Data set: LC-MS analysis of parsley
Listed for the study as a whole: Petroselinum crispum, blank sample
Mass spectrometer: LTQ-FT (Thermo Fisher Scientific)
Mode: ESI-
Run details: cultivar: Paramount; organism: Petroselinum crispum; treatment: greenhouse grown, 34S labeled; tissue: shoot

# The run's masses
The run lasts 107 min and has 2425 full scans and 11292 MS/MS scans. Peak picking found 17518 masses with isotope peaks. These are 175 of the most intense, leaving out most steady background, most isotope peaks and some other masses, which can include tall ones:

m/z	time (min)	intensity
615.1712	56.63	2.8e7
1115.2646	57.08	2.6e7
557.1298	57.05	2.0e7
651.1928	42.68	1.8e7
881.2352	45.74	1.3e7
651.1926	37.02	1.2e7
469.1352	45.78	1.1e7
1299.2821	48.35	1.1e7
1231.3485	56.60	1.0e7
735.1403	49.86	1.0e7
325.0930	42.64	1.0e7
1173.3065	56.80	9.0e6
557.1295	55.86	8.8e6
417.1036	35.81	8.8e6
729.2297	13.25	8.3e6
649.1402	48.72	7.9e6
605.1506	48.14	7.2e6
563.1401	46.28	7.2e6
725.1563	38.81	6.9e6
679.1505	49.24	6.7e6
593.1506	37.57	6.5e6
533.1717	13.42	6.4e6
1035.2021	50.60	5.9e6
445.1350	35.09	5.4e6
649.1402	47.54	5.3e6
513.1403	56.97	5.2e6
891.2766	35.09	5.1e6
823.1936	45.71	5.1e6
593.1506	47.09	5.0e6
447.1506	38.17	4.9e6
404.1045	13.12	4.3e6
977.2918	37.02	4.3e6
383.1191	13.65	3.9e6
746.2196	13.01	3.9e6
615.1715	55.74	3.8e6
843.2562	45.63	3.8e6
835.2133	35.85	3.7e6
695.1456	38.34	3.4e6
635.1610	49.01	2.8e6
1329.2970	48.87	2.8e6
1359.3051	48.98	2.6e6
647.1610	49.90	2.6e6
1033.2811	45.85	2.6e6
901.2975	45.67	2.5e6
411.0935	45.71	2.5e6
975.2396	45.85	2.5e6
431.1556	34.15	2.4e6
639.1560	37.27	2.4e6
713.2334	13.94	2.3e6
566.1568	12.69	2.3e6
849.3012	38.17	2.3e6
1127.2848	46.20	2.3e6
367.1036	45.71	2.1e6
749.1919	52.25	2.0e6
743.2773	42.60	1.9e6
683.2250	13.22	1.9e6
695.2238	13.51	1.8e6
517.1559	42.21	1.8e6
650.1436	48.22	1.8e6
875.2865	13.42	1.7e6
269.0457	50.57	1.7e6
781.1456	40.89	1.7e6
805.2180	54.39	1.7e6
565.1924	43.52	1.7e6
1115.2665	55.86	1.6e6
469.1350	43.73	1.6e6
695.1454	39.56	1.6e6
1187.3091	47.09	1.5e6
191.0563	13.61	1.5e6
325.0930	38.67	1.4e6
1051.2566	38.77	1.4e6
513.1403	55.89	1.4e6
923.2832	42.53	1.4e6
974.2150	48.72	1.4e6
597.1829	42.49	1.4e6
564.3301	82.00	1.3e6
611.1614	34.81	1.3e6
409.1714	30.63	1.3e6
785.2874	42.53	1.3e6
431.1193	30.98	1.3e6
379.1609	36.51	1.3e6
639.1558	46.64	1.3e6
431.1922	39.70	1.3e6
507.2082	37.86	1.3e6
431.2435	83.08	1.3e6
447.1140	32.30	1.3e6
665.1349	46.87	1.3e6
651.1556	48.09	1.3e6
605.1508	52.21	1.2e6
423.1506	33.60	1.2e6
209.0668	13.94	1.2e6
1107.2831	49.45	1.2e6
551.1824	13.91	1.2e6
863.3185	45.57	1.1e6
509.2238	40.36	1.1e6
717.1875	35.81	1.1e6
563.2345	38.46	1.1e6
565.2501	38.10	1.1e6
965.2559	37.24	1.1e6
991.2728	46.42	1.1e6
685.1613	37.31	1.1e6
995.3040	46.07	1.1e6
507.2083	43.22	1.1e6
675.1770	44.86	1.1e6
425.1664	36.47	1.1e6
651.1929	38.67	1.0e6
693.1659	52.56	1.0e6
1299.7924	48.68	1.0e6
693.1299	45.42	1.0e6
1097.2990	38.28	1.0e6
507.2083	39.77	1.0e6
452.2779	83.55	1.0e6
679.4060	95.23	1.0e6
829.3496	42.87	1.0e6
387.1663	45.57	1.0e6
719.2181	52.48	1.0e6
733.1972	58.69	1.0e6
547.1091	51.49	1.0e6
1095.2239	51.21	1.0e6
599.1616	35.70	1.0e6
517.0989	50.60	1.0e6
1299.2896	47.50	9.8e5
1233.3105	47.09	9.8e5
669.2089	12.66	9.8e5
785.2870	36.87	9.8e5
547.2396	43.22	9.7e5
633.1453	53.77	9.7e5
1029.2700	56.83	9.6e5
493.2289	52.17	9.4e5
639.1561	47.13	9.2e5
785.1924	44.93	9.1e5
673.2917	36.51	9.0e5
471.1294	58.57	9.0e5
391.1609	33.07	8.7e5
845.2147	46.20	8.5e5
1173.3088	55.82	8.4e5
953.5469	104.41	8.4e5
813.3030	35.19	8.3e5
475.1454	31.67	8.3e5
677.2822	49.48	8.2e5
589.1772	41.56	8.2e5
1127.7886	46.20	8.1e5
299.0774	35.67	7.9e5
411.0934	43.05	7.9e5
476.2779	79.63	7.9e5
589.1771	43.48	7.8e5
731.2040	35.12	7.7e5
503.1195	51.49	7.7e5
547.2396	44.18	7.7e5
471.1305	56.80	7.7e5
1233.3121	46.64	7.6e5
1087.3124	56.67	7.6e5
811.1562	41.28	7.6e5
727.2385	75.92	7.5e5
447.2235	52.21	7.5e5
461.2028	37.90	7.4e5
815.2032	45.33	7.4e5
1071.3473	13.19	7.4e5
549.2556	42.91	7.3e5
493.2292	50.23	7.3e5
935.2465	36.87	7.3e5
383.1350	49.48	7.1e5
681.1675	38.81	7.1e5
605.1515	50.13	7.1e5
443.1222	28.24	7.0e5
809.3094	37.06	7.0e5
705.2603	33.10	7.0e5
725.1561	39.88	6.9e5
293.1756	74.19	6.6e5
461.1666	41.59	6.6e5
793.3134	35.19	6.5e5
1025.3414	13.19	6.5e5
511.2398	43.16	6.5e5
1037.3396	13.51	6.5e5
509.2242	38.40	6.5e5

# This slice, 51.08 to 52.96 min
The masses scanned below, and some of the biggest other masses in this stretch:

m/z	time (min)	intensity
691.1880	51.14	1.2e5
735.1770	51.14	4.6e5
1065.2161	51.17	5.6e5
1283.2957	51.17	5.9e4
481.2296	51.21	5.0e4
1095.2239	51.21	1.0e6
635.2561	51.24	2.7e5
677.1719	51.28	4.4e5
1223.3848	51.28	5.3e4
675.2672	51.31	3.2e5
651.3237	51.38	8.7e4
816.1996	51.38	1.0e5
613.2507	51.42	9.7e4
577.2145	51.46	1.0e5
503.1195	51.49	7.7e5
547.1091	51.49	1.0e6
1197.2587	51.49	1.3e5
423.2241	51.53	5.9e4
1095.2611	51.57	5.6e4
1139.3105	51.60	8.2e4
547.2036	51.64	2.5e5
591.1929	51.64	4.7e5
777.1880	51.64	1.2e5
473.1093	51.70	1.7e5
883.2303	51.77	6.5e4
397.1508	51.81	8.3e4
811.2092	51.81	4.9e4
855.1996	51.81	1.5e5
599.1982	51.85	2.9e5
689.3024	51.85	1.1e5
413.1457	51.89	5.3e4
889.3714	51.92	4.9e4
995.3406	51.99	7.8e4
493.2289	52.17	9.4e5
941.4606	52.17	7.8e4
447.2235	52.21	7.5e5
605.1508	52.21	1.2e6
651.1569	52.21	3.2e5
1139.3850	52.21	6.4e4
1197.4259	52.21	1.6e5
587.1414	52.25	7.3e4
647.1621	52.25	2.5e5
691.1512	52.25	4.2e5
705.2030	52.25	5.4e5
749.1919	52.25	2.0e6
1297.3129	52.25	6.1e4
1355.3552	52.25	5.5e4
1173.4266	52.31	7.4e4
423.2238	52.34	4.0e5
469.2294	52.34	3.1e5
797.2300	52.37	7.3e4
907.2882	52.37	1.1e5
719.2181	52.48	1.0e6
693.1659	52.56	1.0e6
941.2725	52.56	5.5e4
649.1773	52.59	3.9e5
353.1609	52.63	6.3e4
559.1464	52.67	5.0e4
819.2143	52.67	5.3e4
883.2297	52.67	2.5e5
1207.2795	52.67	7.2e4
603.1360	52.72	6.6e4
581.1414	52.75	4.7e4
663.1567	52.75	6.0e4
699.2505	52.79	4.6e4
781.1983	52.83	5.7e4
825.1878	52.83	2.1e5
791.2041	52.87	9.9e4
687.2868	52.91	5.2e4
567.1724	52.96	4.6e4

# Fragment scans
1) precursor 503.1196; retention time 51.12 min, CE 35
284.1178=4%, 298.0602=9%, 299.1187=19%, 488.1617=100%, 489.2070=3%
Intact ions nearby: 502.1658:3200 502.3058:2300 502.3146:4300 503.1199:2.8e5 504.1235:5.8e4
Ion formula C24H23O12-; adduct and structure open. This scan alone may not settle the call. Some main peaks are unassigned, so the spectrum may be mixed.

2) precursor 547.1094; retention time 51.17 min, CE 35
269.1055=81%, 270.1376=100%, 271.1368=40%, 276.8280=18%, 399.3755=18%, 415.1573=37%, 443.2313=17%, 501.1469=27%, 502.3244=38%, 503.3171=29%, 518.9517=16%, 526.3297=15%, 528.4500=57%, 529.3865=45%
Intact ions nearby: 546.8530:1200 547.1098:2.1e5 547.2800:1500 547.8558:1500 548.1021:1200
Ion formula C25H23O14-; adduct and structure open. This scan alone may not settle the call. Some main peaks are unassigned, so the spectrum may be mixed.

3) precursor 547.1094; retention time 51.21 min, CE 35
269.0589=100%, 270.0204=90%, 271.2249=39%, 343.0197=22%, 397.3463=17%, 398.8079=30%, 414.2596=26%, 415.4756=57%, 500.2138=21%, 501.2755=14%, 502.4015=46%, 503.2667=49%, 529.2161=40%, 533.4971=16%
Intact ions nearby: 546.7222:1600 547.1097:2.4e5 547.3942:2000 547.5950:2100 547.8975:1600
Ion formula C25H23O14-; adduct and structure open. This scan alone may not settle the call. Some main peaks are unassigned, so the spectrum may be mixed.

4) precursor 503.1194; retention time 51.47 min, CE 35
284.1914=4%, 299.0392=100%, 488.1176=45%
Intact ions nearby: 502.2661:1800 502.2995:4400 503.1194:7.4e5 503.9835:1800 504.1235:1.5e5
Ion formula C24H23O12-; adduct and structure open. This scan alone may not settle the call.

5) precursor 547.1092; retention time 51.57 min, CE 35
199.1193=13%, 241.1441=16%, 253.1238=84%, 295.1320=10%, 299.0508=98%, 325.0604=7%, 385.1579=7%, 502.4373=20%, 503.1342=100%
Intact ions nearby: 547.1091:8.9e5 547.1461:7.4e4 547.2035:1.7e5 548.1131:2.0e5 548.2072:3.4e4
Best ion formula, uncertain: C25H23O14-. This scan alone may not settle the call.
Fragment ions: 253.1238 C17H17O2-

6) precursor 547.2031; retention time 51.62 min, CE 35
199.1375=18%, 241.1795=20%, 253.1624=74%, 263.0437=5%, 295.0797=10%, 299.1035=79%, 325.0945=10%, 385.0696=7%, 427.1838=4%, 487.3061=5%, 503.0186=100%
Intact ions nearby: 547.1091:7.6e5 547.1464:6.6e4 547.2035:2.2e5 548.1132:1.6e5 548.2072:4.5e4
Ion formula C24H35O14-; adduct and structure open. This scan alone may not settle the call. Some main peaks are unassigned, so the spectrum may be mixed. The spectrum may be mixed.

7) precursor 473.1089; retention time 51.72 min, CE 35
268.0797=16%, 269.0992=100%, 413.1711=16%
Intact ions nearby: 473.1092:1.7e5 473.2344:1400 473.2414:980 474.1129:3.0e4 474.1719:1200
Ion formula C23H21O11-; adduct and structure open. This scan alone may not settle the call.

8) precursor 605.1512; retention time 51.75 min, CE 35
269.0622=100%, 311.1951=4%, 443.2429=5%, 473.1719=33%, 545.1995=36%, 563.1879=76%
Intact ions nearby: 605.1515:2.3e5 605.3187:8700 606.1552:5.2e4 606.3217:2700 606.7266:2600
Best ion formula, uncertain: C28H29O15-. Some main peaks are unassigned, so the spectrum may be mixed.

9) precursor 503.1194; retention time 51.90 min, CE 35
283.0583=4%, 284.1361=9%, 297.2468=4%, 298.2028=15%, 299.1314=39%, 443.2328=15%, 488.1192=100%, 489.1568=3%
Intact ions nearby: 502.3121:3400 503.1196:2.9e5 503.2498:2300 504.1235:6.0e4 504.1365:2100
Ion formula C24H23O12-; adduct and structure open. This scan alone may not settle the call. Some main peaks are unassigned, so the spectrum may be mixed.

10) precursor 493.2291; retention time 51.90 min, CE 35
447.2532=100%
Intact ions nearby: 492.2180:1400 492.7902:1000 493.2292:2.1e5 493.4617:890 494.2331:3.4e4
Best ion formula, uncertain: C22H37O12-. Another ion of the same compound would help confirm this. Some main peaks are unassigned, so the spectrum may be mixed.

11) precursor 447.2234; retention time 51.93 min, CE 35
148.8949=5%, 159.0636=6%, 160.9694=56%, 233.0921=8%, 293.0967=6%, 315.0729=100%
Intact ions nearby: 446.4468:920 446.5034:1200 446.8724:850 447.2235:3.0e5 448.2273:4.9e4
Ion formula C21H35O10-; adduct and structure open. This scan alone may not settle the call. Some main peaks are unassigned, so the spectrum may be mixed.

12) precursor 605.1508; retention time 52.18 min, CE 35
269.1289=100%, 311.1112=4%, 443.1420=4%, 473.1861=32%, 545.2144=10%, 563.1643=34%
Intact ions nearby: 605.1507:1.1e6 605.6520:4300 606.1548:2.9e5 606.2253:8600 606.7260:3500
Ion formula C28H29O15-; adduct and structure open. This scan alone may not settle the call. Some main peaks are unassigned, so the spectrum may be mixed.

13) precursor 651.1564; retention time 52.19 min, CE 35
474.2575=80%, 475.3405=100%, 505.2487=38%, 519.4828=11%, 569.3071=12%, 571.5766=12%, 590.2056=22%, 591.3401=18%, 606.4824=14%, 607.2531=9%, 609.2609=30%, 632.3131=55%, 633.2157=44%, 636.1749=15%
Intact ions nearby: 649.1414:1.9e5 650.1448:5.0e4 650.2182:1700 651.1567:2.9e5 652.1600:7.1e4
Ion formula C29H31O17-; adduct and structure open. Another ion of the same compound would help confirm this. Some main peaks are unassigned, so the spectrum may be mixed.

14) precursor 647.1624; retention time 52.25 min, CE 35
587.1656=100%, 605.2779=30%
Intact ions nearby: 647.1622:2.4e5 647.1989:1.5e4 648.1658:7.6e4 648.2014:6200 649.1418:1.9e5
Ion formula C30H31O16-; adduct and structure open. This scan alone may not settle the call.

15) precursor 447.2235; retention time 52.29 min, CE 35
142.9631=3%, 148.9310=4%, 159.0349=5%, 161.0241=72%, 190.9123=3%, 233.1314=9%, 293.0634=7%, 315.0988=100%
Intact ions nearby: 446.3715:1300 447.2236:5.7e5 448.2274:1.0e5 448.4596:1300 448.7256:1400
Ion formula C21H35O10-; adduct and structure open. This scan alone may not settle the call. Some main peaks are unassigned, so the spectrum may be mixed.

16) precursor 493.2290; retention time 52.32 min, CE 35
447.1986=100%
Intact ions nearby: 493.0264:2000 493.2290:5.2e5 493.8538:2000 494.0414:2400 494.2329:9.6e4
Best ion formula, uncertain: C22H37O12-. This scan alone may not settle the call. Some main peaks are unassigned, so the spectrum may be mixed.

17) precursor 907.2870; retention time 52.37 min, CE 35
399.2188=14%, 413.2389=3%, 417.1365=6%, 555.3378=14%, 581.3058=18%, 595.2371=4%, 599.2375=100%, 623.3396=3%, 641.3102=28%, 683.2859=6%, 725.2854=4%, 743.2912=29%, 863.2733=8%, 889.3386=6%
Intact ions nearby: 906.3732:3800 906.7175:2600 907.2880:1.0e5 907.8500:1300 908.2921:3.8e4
Best ion formula, uncertain: C42H51O22-.

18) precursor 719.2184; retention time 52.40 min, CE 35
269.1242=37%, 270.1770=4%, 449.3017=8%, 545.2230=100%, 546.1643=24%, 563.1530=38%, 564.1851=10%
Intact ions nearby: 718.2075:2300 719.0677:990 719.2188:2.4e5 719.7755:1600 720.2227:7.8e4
Best ion formula, uncertain: C34H39O17-. This scan alone may not settle the call.

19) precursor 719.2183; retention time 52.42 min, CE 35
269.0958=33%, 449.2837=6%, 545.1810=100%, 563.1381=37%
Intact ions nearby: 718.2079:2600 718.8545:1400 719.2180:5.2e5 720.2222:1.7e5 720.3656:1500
Best ion formula, uncertain: C34H39O17-. This scan alone may not settle the call.
Fragment ions: 545.1810 C31H29O9-

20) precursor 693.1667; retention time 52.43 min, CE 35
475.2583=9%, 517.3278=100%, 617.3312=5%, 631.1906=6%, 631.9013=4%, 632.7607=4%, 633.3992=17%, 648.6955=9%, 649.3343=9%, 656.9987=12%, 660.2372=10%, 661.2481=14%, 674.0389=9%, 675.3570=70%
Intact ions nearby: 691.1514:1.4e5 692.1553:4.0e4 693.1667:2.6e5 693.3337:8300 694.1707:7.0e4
Best ion formula, uncertain: C31H33O18-. Another ion of the same compound would help confirm this. Some main peaks are unassigned, so the spectrum may be mixed.

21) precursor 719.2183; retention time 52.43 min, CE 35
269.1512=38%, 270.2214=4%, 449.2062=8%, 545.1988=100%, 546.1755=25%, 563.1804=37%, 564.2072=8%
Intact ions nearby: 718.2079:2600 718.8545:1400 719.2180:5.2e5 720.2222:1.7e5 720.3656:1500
Best ion formula, uncertain: C34H39O17-. This scan alone may not settle the call.

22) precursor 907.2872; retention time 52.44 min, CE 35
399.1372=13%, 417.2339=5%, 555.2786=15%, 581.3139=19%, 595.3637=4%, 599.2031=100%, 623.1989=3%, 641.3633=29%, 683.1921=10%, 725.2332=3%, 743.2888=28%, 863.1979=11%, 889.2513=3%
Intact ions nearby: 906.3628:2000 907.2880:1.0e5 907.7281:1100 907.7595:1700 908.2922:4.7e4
Best ion formula, uncertain: C42H51O22-.
Fragment ions: 417.2339 C17H37O11-; 581.3139 C34H45O8-; 599.2031 C20H39O20-; 743.2888 C38H47O15- (loss of C4H4O7)

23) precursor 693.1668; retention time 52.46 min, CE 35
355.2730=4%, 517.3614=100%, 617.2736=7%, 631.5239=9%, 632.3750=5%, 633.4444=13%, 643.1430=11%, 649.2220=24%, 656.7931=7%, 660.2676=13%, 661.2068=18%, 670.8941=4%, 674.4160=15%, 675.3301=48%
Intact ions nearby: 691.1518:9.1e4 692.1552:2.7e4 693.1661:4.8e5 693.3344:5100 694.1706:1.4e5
Best ion formula, uncertain: C31H33O18-. Another ion of the same compound would help confirm this. Some main peaks are unassigned, so the spectrum may be mixed.

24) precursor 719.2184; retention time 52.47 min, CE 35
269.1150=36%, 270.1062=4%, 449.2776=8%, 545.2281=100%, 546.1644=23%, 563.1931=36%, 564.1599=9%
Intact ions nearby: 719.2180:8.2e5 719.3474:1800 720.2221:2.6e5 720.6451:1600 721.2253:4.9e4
Best ion formula, uncertain: C34H39O17-. This scan alone may not settle the call.

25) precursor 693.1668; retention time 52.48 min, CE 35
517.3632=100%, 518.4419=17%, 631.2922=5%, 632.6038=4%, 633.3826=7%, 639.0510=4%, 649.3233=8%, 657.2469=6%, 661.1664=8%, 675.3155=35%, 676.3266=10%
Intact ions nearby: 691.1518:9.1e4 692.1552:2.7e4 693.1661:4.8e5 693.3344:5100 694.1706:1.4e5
Best ion formula, uncertain: C31H33O18-. Another ion of the same compound would help confirm this. Some main peaks are unassigned, so the spectrum may be mixed.

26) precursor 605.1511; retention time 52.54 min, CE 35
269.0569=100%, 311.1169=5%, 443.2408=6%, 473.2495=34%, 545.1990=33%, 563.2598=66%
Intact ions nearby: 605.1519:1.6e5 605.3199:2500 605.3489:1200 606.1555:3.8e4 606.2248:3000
Ion formula C28H29O15-; adduct and structure open. This scan alone may not settle the call. Some main peaks are unassigned, so the spectrum may be mixed.

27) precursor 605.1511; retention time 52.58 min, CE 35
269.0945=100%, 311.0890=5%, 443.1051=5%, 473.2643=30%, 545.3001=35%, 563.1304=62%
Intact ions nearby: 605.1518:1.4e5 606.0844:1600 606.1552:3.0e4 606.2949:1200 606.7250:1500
Ion formula C28H29O15-; adduct and structure open. This scan alone may not settle the call. Some main peaks are unassigned, so the spectrum may be mixed.

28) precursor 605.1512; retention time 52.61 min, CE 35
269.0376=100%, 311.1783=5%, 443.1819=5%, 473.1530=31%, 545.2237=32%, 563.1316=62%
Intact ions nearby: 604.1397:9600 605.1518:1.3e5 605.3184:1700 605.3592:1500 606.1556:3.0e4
Ion formula C28H29O15-; adduct and structure open. This scan alone may not settle the call. Some main peaks are unassigned, so the spectrum may be mixed.

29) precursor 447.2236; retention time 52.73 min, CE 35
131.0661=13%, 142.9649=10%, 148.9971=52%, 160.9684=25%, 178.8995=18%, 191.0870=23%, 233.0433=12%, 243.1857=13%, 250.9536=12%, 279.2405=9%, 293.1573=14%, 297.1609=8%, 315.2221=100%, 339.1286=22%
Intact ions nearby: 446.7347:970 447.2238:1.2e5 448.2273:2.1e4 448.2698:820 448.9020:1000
Ion formula C21H35O10-; adduct and structure open. This scan alone may not settle the call. Some main peaks are unassigned, so the spectrum may be mixed.

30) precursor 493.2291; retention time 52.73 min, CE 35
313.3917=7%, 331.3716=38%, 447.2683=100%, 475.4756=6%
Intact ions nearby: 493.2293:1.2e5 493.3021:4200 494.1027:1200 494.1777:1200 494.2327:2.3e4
Best ion formula, uncertain: C22H37O12-. This scan alone may not settle the call. Some main peaks are unassigned, so the spectrum may be mixed.

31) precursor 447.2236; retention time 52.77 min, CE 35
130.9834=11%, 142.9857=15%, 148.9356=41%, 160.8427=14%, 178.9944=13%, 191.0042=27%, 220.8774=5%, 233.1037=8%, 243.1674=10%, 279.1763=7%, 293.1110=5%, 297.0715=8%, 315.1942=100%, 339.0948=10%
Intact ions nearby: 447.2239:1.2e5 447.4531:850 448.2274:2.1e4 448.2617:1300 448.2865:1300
Ion formula C21H35O10-; adduct and structure open. This scan alone may not settle the call.

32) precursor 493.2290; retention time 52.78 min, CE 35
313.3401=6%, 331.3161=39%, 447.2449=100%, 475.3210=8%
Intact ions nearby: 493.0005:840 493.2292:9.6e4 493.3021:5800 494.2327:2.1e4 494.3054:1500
Best ion formula, uncertain: C22H37O12-. This scan alone may not settle the call. Some main peaks are unassigned, so the spectrum may be mixed.

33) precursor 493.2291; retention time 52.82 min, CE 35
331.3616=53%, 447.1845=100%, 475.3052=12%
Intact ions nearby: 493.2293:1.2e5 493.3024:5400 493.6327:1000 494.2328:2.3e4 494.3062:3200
Best ion formula, uncertain: C22H37O12-. This scan alone may not settle the call.

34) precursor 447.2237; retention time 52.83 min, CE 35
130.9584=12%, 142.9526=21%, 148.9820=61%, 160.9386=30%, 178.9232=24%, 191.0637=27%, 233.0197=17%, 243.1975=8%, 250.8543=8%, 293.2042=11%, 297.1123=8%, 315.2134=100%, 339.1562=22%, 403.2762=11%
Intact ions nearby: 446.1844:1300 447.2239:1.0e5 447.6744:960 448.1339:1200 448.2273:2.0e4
Ion formula C21H35O10-; adduct and structure open. This scan alone may not settle the call. Some main peaks are unassigned, so the spectrum may be mixed.

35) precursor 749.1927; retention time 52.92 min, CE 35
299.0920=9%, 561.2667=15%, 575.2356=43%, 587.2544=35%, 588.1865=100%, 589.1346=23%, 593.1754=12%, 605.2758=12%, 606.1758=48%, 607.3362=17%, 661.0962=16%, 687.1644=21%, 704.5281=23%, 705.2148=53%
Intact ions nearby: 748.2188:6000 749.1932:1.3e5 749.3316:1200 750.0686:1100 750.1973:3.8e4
Ranked ion formulas (unconfirmed): C26H43N2O19P2-, score 0.10. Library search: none.

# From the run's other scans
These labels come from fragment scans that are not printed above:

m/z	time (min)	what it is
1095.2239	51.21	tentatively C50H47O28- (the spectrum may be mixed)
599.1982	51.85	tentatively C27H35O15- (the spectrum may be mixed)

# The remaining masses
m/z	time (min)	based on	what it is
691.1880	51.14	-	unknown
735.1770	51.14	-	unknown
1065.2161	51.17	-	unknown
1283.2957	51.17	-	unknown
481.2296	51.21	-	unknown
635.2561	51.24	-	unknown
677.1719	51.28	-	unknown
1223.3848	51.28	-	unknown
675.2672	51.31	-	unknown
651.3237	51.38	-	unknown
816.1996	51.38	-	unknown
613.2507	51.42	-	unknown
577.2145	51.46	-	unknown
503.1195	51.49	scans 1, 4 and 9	probably C24H23O12- (the spectrum may be mixed)
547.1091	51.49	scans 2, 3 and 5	probably C25H23O14- (the spectrum may be mixed)
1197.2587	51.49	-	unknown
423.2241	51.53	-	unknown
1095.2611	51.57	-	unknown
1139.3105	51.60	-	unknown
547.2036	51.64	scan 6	probably C24H35O14- (the spectrum may be mixed)
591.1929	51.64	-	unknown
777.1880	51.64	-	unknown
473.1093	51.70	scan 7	probably C23H21O11-
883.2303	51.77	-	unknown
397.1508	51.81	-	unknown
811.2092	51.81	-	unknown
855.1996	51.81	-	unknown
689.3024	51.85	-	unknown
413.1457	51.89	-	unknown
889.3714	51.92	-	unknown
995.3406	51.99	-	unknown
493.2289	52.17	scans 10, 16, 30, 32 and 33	tentatively C22H37O12- (the spectrum may be mixed)
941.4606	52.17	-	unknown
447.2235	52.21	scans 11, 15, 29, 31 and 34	probably C21H35O10- (the spectrum may be mixed)
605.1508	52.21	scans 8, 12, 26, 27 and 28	tentatively C28H29O15- (the spectrum may be mixed)
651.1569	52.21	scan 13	probably C29H31O17- (the spectrum may be mixed)
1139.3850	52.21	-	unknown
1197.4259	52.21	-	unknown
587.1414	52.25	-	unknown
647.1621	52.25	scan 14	probably C30H31O16-
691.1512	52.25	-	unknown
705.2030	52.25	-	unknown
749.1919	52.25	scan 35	unknown
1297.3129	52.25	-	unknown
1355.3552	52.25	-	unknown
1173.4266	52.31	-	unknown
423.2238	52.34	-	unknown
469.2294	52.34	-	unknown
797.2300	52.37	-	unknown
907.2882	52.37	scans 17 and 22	tentatively C42H51O22-
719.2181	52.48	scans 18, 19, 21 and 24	tentatively C34H39O17-
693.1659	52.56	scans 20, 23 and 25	tentatively C31H33O18- (the spectrum may be mixed)
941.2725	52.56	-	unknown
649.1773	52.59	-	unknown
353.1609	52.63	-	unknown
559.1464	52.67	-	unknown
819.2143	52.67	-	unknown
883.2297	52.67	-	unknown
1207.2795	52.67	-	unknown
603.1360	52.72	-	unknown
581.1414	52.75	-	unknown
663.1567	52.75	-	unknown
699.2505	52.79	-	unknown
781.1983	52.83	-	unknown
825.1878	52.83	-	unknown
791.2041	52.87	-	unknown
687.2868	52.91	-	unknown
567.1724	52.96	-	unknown